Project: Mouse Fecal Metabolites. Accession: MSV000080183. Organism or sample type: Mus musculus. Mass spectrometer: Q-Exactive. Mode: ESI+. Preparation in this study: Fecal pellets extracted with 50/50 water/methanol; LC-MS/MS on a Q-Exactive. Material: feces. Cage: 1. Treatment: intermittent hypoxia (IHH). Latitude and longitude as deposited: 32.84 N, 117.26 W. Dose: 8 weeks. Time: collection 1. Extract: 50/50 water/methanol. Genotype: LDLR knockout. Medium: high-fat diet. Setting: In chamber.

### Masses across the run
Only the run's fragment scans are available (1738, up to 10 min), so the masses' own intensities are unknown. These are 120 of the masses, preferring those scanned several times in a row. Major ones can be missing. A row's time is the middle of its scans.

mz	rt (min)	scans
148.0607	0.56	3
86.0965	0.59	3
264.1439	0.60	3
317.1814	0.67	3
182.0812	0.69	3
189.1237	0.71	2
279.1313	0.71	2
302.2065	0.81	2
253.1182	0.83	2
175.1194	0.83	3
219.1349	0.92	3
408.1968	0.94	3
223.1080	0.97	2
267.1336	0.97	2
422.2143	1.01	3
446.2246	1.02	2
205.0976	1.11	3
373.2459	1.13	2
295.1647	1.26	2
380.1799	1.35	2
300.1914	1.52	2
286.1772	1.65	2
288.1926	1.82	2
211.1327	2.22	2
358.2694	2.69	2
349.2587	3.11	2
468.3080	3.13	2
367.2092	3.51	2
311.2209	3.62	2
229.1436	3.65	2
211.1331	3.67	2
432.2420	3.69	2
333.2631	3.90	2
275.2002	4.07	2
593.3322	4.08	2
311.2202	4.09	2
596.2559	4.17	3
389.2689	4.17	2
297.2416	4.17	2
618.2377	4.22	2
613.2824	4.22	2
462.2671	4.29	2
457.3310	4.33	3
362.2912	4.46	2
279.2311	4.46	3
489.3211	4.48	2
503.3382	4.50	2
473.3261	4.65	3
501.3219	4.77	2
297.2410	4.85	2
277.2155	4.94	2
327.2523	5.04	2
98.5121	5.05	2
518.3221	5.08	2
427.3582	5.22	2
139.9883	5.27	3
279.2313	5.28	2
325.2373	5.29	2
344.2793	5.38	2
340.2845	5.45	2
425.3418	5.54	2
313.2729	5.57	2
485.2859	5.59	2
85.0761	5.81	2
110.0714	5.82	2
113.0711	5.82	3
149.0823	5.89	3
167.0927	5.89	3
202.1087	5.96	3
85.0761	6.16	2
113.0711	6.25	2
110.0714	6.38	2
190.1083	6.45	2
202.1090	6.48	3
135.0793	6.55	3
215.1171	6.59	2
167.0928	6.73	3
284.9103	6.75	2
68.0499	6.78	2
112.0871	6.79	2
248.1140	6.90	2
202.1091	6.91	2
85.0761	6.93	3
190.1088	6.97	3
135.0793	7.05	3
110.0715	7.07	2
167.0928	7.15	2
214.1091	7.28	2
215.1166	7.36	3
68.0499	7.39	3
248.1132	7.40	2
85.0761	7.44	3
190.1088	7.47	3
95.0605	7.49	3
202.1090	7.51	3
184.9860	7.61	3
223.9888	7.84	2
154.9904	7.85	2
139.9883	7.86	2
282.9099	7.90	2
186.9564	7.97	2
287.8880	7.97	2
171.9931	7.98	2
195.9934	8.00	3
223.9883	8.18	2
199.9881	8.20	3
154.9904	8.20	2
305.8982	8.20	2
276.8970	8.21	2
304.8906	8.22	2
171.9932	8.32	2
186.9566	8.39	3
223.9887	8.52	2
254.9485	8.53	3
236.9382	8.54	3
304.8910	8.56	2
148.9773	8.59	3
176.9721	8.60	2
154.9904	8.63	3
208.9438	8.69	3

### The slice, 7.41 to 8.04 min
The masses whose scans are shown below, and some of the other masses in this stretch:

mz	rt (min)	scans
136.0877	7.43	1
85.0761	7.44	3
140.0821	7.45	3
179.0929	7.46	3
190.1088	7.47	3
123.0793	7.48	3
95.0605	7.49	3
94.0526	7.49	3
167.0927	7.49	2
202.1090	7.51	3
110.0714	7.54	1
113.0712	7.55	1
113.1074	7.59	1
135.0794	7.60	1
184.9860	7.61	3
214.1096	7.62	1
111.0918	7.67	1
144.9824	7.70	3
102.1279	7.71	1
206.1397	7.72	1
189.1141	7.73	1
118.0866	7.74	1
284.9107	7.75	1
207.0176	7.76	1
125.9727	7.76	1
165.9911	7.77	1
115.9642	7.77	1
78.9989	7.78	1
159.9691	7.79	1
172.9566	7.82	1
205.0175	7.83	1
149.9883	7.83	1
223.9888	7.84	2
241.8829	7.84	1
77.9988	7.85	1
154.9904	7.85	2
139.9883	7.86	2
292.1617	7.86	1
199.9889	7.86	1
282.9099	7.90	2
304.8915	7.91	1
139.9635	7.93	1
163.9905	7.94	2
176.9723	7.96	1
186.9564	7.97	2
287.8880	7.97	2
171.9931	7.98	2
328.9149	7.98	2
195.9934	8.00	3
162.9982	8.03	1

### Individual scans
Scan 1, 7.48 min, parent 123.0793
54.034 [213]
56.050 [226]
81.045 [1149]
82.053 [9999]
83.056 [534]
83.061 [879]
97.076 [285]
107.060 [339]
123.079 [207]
By mass alone: 83.061 C4H7N2+, 81.045 C4H5N2+.

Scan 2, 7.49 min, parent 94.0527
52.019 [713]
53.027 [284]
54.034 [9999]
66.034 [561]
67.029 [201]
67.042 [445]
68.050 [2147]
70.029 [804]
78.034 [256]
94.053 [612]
By mass alone: 66.034 C4H4N+, 54.034 C3H4N+, 52.019 C3H2N+.

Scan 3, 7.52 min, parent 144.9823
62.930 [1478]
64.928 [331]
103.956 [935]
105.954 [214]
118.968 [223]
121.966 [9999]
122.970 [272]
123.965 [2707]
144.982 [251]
Likely inorganic or metal-containing ion. (p = 0.80)

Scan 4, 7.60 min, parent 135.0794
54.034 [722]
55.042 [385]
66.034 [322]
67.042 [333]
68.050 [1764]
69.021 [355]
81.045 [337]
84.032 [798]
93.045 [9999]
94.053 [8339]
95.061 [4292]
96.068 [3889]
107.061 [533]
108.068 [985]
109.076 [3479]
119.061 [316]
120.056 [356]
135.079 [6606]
By mass alone: 95.061 C5H7N2+, 68.050 C4H6N+.

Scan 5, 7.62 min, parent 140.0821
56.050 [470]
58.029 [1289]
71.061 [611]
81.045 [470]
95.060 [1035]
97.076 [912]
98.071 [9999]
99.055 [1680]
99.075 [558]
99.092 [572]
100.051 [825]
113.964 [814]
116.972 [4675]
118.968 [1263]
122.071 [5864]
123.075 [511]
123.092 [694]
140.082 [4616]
C6H10N3O+; most likely C6H9N3O as [M+H]+. No structure assigned. (p = 0.85).
Assigned peaks: m/z 56.050 C3H6N+ loss of C3H4N2O; m/z 58.029 C2H4NO+ loss of C4H6N2; m/z 71.061 C3H7N2+ loss of C3H3NO; m/z 81.045 C4H5N2+ loss of C2H5NO; m/z 95.060 C5H7N2+ loss of CH3NO; m/z 97.076 C5H9N2+ loss of HNCO; m/z 98.071 C4H8N3+ loss of C2H2O; m/z 99.055 C4H7N2O+ loss of C2H3N; m/z 100.051 C3H6N3O+ loss of C3H4; m/z 122.071 C6H8N3+ loss of H2O; m/z 140.082 precursor

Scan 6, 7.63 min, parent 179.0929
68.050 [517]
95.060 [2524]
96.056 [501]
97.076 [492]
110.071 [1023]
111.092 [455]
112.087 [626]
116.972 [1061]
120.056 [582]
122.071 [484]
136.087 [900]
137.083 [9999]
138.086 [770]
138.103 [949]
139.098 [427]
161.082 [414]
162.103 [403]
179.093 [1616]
C8H11N4O+; most likely C8H10N4O as [M+H]+. No structure assigned. (p = 0.85).
Assigned peaks: m/z 68.050 C4H6N+; m/z 95.060 C5H7N2+ loss of C3H4N2O; m/z 96.056 C4H6N3+ loss of C4H5NO; m/z 97.076 C5H9N2+ loss of C3H2N2O; m/z 110.071 C5H8N3+ loss of C3H3NO; m/z 111.092 C6H11N2+ loss of C2N2O; m/z 112.087 C5H10N3+ loss of C3HNO; m/z 120.056 C6H6N3+ loss of C2H5NO; m/z 122.071 C6H8N3+ loss of C2H3NO; m/z 136.087 C7H10N3+ loss of HNCO; m/z 137.083 C6H9N4+ loss of C2H2O; m/z 161.082 C8H9N4+ loss of H2O; m/z 179.093 precursor

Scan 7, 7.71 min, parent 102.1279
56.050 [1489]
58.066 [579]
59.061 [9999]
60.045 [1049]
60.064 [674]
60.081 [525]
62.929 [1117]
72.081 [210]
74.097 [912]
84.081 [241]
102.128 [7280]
Composition C6H16N+; not identified further. Some main peaks are unassigned, so the spectrum may be mixed.

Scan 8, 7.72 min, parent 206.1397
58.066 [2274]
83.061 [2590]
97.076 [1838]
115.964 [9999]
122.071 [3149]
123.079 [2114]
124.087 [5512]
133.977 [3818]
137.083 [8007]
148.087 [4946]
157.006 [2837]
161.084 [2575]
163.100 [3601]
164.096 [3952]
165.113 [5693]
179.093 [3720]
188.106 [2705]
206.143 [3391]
Tentative composition C10H16N5+. (p = 0.68).
Assigned peaks: m/z 58.066 C3H8N+; m/z 83.061 C4H7N2+; m/z 97.076 C5H9N2+; m/z 122.071 C6H8N3+ loss of C4H8N2; m/z 124.087 C6H10N3+ loss of C4H6N2; m/z 137.083 C6H9N4+ loss of C4H7N; m/z 148.087 C8H10N3+ loss of C2H6N2; m/z 165.113 C8H13N4+ loss of C2H3N

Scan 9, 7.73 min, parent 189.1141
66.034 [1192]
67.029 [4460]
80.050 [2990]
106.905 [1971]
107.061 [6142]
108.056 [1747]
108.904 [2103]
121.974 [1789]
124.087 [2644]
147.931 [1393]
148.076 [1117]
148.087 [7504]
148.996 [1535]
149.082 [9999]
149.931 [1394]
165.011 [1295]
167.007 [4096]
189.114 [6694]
Tentative composition C10H13N4+. (p = 0.69).
Assigned peaks: m/z 66.034 C4H4N+; m/z 67.029 C3H3N2+; m/z 80.050 C5H6N+; m/z 107.061 C6H7N2+ loss of C4H6N2; m/z 108.056 C5H6N3+ loss of C5H7N; m/z 124.087 C6H10N3+ loss of C4H3N; m/z 148.087 C8H10N3+ loss of C2H3N; m/z 149.082 C7H9N4+ loss of C3H4; m/z 189.114 precursor

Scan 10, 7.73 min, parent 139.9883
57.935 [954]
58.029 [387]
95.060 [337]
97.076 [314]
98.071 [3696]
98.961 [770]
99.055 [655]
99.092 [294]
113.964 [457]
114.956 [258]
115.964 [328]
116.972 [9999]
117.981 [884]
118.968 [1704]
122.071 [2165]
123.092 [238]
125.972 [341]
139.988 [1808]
Likely inorganic or metal-containing ion. (p = 0.80)

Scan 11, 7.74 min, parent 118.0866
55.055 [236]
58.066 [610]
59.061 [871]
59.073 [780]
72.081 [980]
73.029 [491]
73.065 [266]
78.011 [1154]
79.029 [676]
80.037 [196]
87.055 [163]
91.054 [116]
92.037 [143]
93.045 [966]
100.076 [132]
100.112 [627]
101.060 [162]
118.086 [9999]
Composition C5H12NO2+; not identified further.

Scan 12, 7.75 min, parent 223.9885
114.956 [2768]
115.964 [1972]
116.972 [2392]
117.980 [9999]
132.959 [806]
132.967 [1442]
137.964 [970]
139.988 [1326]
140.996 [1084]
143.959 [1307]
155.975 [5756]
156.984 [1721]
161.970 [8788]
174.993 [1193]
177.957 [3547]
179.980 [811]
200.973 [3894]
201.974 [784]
Likely inorganic or metal-containing ion. (p = 0.80)

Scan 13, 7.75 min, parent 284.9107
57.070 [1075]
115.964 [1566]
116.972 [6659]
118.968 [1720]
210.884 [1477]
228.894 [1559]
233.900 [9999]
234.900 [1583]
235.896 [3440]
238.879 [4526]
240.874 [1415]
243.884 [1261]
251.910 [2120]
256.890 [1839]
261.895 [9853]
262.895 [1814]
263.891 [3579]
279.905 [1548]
Likely inorganic or metal-containing ion. (p = 0.80)

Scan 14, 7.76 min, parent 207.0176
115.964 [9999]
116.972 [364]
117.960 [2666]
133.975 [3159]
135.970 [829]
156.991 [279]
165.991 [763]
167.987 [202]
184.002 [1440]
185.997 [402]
Likely inorganic or metal-containing ion. (p = 0.80)

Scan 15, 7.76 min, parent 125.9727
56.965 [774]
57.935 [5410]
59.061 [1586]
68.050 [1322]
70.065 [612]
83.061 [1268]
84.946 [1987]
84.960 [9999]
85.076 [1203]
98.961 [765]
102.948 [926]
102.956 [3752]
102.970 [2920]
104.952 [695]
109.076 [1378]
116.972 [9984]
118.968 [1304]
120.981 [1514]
Likely inorganic or metal-containing ion. (p = 0.80)

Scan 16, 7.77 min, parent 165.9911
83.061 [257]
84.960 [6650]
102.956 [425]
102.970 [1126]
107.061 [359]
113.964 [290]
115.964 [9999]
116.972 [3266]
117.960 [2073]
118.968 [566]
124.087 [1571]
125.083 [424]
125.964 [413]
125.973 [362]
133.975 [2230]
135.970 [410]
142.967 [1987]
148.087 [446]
Likely inorganic or metal-containing ion. (p = 0.80)

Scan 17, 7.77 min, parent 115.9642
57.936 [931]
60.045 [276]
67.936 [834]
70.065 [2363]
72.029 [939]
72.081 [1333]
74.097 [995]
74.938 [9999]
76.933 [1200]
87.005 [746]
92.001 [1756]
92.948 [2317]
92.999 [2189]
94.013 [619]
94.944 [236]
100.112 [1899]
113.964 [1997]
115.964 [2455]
Likely nickel adduct ion: NiC2H4NO+. (p = 0.77)

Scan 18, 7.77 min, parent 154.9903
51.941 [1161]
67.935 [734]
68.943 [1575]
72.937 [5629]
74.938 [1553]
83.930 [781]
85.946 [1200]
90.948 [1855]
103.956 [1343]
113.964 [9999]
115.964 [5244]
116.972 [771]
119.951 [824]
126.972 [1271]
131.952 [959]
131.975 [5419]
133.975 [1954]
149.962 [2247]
Likely inorganic or metal-containing ion. (p = 0.80)

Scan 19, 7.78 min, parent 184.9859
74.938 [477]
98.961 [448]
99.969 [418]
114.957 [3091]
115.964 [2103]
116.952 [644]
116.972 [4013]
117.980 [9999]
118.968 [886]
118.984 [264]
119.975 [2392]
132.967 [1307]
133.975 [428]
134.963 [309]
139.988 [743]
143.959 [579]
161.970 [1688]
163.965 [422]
Likely inorganic or metal-containing ion. (p = 0.80)

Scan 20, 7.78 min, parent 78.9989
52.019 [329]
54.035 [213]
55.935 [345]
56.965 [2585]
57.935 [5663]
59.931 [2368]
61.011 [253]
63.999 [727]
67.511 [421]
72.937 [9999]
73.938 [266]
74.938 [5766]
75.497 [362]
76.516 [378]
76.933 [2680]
Likely inorganic or metal-containing ion. (p = 0.80)

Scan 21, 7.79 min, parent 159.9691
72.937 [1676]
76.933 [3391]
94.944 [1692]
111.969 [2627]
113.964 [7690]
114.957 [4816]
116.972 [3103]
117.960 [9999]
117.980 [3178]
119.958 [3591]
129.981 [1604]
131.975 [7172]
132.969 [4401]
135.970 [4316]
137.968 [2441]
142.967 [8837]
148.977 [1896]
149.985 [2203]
Likely inorganic or metal-containing ion. (p = 0.80)

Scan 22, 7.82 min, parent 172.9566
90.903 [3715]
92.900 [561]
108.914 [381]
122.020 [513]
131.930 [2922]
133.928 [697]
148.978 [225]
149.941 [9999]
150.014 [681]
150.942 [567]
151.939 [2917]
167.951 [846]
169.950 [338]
Likely inorganic or metal-containing ion. (p = 0.80)

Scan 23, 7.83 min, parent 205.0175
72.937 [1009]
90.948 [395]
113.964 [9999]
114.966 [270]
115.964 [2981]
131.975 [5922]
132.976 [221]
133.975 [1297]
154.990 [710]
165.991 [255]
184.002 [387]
Likely inorganic or metal-containing ion. (p = 0.80)

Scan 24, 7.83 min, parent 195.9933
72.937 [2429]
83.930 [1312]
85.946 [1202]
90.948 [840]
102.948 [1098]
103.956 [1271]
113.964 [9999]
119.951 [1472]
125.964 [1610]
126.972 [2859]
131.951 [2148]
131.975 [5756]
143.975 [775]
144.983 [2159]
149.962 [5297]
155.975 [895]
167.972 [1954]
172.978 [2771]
Likely inorganic or metal-containing ion. (p = 0.80)

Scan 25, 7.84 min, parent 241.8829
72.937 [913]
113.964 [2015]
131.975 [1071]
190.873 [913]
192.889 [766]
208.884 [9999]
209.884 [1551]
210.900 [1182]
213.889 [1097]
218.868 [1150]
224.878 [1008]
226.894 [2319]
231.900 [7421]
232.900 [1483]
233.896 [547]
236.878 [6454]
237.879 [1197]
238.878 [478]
Likely inorganic or metal-containing ion. (p = 0.80)

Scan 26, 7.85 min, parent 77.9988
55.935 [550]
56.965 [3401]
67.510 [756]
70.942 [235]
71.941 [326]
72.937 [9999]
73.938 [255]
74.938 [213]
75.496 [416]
Likely inorganic or metal-containing ion. (p = 0.80)

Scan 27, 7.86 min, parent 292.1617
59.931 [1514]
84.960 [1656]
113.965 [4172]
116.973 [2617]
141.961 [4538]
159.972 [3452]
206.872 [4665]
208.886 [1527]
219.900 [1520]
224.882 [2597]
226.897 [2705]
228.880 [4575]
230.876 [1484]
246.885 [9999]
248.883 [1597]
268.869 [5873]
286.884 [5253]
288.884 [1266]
Likely inorganic or metal-containing ion. A better scan would help confirm this. (p = 0.78)

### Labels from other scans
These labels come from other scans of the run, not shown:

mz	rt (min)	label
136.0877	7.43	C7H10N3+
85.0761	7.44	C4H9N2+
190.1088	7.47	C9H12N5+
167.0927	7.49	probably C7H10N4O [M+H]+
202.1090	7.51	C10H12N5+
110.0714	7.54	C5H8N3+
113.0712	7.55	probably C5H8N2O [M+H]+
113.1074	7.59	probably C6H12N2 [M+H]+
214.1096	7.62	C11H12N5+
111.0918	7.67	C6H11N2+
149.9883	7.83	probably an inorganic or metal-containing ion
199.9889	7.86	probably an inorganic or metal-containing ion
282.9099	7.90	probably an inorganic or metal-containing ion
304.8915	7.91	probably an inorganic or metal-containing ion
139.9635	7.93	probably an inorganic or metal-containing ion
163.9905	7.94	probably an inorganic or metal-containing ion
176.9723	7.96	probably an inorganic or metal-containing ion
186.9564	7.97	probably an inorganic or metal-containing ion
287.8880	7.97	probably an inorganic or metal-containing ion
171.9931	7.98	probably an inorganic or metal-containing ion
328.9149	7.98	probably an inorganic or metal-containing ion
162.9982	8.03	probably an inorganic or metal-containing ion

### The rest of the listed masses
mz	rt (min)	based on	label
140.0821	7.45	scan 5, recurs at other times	probably C6H9N3O [M+H]+ (perhaps background, or a peak's tail)
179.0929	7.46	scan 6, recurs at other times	probably C8H10N4O [M+H]+ (perhaps background, or a peak's tail)
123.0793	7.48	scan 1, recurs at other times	no label (perhaps background, or a peak's tail)
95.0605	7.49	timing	probably [M+H-H2O]+ of the molecule that gives 113.0712 (C5H8N2O)
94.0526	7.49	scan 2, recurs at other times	no label (perhaps background, or a peak's tail)
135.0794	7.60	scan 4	no label
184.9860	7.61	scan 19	probably an inorganic or metal-containing ion
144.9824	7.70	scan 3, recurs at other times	probably an inorganic or metal-containing ion (perhaps background, or a peak's tail)
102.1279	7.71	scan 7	probably C6H16N+ (the spectrum may be mixed)
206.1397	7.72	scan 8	tentatively C10H16N5+
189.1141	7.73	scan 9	tentatively C10H13N4+
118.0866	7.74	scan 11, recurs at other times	probably C5H12NO2+ (perhaps background, or a peak's tail)
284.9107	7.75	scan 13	probably an inorganic or metal-containing ion
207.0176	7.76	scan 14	probably an inorganic or metal-containing ion
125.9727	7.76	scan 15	probably an inorganic or metal-containing ion
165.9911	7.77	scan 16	probably an inorganic or metal-containing ion
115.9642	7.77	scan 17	probably a nickel adduct ion
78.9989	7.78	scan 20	probably an inorganic or metal-containing ion
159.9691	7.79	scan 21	probably an inorganic or metal-containing ion
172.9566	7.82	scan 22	probably an inorganic or metal-containing ion
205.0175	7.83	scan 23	probably an inorganic or metal-containing ion
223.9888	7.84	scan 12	probably an inorganic or metal-containing ion
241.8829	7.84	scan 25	probably an inorganic or metal-containing ion
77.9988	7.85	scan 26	probably an inorganic or metal-containing ion
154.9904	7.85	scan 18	probably an inorganic or metal-containing ion
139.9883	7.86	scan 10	probably an inorganic or metal-containing ion
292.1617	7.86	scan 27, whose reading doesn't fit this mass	no label
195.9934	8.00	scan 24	probably an inorganic or metal-containing ion

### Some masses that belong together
- At 7.55 min, 2 masses probably come from one molecule, C5H8N2O: 113.0712 [M+H]+ and 95.0605 [M+H-H2O]+.